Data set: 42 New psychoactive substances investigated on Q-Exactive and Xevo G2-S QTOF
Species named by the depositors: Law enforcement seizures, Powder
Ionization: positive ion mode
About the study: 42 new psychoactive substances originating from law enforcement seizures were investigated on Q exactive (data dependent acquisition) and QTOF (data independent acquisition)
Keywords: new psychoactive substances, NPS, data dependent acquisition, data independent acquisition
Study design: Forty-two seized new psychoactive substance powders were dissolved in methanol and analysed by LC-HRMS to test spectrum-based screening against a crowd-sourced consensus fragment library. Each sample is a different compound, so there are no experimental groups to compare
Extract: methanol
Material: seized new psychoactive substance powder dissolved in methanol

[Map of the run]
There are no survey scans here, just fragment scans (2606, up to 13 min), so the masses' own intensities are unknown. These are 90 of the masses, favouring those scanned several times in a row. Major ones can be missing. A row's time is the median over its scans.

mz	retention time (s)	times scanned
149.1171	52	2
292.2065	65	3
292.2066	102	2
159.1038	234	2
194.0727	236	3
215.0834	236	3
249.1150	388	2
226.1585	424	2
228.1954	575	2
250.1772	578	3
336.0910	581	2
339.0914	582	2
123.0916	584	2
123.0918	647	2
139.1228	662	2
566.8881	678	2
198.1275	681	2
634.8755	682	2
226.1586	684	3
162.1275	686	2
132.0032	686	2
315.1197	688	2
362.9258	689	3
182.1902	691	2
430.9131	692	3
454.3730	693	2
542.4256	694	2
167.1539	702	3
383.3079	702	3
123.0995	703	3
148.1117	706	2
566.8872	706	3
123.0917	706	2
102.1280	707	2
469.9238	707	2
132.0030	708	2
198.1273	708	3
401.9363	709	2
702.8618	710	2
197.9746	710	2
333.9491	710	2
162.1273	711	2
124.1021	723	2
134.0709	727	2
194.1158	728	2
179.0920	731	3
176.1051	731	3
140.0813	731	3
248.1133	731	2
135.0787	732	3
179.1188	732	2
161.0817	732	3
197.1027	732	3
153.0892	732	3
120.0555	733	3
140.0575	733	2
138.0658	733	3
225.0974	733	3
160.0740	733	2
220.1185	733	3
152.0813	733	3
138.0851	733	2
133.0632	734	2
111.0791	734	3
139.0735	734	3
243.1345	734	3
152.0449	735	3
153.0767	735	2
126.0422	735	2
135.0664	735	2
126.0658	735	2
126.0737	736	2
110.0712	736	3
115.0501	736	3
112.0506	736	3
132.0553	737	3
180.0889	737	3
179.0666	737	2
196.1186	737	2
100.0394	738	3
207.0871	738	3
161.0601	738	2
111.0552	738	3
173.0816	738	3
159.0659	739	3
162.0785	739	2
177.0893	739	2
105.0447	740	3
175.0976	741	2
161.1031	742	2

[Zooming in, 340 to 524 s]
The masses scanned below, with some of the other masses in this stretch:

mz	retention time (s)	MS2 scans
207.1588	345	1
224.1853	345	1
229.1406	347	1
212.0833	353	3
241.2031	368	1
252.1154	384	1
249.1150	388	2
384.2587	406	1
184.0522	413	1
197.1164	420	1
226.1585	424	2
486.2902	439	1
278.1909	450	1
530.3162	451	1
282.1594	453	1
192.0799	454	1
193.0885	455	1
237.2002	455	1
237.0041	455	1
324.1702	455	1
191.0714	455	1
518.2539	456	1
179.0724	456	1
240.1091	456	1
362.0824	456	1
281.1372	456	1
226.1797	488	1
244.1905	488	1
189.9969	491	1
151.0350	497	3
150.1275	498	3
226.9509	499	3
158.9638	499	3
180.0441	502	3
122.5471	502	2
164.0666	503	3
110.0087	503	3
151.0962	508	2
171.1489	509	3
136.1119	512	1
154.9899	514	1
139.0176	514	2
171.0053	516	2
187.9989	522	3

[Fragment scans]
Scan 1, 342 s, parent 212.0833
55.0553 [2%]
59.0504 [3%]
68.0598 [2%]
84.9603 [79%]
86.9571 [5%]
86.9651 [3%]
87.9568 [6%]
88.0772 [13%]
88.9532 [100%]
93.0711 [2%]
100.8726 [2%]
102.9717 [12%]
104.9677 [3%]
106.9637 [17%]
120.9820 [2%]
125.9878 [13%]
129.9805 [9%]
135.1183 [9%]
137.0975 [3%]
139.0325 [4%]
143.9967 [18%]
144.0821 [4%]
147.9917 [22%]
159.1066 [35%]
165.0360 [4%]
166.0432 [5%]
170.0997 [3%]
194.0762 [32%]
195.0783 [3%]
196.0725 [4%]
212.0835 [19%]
Likely formula C11H14ClNO ([M+H]+, ion C11H15ClNO+). Some main peaks are unassigned, so the spectrum may be mixed.

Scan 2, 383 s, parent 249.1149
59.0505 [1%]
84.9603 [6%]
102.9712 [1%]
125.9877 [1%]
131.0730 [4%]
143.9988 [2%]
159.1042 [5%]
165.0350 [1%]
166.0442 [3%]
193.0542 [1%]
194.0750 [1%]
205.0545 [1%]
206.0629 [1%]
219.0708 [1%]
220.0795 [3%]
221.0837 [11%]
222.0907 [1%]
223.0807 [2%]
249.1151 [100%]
Probably not a sample metabolite as such: iron adduct ion, FeC11H24NNa+.

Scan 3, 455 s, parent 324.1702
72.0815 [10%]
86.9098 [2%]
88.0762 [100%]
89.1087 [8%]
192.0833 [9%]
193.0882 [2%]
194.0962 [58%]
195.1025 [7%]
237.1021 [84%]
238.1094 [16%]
Likely formula C19H21N3O2 ([M+H]+, ion C19H22N3O2+).
Peak assignments:
  237.1021 C15H13N2O+ (C4H9NO lost)
  194.0962 C14H12N+
  192.0833 C14H10N+
  89.1087 C4H13N2+
  88.0762 C4H10NO+
  72.0815 C4H10N+

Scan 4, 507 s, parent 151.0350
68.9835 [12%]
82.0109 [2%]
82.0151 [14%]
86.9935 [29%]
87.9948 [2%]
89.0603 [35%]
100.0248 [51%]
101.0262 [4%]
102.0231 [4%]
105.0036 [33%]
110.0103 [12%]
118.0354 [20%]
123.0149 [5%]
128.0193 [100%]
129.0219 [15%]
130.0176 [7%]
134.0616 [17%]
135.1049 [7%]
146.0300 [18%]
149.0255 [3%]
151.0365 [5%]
Probably not a sample metabolite as such: magnesium adduct ion, MgC5H7N2O2+.

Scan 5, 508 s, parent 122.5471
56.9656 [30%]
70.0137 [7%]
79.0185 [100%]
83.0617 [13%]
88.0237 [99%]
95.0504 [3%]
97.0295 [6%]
No confident formula. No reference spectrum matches.

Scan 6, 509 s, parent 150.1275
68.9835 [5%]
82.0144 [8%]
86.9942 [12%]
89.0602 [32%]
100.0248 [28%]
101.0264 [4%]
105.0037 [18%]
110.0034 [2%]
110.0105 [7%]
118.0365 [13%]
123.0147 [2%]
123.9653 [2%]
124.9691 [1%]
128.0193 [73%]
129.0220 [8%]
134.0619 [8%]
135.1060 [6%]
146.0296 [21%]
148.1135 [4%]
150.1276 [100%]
Tentative composition C10H16N+. This spectrum alone may not be enough to confirm it. Some main peaks are unassigned, so the spectrum may be mixed.

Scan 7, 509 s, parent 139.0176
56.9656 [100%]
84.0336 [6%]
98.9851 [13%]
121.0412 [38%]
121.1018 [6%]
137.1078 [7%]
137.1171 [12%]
Probably not a sample metabolite as such: calcium adduct ion, CaC4H7N2O+. This scan alone may not settle the call.

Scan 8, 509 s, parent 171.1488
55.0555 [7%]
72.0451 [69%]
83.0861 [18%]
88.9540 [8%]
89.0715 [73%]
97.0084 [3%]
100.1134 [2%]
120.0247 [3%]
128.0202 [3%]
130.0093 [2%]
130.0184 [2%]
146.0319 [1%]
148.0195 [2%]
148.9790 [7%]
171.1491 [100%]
Likely formula C9H18N2O ([M+H]+, ion C9H19N2O+).
Candidates for C9H18N2O [M+H]+, with the chance of each:
  0.27 3-Cyclohexyl-1,1-dimethylurea, CN(C)C(=O)NC1CCCCC1
  0.73 none of these
Peak assignments:
  171.1491 precursor
  89.0715 C3H9N2O+ (C6H10 lost)
  83.0861 C6H11+ (C3H8N2O lost)
  72.0451 C3H6NO+ (C6H13N lost)
  55.0555 C4H7+

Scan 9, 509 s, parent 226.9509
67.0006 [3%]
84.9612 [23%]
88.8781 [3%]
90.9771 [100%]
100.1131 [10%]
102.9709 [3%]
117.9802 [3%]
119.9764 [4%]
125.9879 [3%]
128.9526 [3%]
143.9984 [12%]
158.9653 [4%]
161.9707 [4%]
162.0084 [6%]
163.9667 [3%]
Reads as salt cluster ion.

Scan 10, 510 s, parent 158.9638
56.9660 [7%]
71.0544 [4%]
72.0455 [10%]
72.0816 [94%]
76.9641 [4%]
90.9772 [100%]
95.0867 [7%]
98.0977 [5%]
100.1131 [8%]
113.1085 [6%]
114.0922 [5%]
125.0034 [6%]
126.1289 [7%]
No confident formula. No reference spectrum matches.

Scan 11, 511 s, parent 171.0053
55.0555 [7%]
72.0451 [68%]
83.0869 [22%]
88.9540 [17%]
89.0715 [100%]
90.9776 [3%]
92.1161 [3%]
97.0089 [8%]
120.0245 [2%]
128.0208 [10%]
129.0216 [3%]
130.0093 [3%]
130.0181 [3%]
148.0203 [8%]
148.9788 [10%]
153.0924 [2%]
No confident formula. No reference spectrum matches.

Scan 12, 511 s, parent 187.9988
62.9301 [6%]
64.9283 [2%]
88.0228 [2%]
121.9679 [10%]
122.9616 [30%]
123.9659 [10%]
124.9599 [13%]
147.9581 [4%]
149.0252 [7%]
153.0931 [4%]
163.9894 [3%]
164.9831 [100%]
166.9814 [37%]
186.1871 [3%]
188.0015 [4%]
Reads as inorganic or metal-containing ion.

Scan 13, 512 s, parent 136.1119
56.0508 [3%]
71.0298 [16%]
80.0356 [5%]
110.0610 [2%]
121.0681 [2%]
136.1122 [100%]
Ion formula C9H14N+; adduct and structure open.

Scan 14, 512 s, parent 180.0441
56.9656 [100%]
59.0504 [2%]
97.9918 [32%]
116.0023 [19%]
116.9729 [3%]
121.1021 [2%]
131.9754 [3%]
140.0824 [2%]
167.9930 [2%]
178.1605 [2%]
Probably not a sample metabolite as such: calcium adduct ion, CaC6H10N3O+.

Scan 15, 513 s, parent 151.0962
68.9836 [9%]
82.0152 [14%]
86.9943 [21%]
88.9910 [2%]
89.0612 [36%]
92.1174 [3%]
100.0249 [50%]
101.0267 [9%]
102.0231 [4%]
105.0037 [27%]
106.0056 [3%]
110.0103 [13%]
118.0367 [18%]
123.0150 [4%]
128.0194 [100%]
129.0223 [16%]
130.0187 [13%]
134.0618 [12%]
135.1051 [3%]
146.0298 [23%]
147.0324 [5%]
Ion formula C6H15O4+; adduct and structure open. Some main peaks are unassigned, so the spectrum may be mixed.

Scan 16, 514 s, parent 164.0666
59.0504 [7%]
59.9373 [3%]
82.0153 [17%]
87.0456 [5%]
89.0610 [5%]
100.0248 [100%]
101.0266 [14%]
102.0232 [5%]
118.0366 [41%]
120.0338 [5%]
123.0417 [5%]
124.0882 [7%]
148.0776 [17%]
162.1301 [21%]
Probably not a sample metabolite as such: magnesium adduct ion, MgC6H10N3O+. This scan alone may not settle the call.

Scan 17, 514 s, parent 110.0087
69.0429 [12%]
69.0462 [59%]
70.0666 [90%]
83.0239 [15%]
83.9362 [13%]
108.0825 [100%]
No confident formula. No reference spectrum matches.

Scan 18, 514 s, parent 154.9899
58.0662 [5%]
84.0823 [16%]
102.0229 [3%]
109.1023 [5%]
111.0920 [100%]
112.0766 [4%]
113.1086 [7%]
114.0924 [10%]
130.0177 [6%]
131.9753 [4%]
No confident formula. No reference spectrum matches.

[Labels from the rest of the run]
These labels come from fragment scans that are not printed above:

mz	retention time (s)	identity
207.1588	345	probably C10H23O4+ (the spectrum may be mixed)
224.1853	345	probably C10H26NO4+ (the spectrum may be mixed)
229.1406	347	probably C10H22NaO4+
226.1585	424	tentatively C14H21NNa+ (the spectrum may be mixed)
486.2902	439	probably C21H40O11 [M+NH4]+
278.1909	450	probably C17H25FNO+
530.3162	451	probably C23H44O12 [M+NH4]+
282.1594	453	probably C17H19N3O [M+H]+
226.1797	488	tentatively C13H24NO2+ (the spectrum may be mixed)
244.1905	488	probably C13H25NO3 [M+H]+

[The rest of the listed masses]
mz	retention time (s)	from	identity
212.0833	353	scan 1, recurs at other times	probably C11H14ClNO [M+H]+ (the spectrum may be mixed) (perhaps background, or a peak's tail)
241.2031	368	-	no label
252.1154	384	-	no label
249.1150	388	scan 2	probably an iron adduct ion
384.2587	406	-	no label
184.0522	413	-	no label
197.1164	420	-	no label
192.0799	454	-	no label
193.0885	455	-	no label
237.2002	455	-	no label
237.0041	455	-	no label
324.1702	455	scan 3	probably C19H21N3O2 [M+H]+
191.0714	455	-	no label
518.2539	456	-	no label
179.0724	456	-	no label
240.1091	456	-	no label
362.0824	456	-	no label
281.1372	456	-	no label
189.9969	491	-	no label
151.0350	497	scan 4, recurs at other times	probably a magnesium adduct ion (perhaps background, or a peak's tail)
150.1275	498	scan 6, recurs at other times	tentatively C10H16N+ (the spectrum may be mixed) (perhaps background, or a peak's tail)
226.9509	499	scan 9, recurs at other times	probably a salt cluster ion (perhaps background, or a peak's tail)
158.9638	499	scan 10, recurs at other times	no label (perhaps background, or a peak's tail)
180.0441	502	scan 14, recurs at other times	probably a calcium adduct ion (perhaps background, or a peak's tail)
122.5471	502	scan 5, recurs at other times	no label (perhaps background, or a peak's tail)
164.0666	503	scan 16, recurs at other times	probably a magnesium adduct ion (perhaps background, or a peak's tail)
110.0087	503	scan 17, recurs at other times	no label (perhaps background, or a peak's tail)
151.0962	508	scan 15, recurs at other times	probably C6H15O4+ (the spectrum may be mixed) (perhaps background, or a peak's tail)
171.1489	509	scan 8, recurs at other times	probably C9H18N2O [M+H]+ (perhaps background, or a peak's tail)
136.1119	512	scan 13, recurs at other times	probably C9H14N+ (perhaps background, or a peak's tail)
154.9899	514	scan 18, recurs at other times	no label (perhaps background, or a peak's tail)
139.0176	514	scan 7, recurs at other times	probably a calcium adduct ion (perhaps background, or a peak's tail)
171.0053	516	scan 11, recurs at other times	no label (perhaps background, or a peak's tail)
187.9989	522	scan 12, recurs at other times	probably an inorganic or metal-containing ion (perhaps background, or a peak's tail)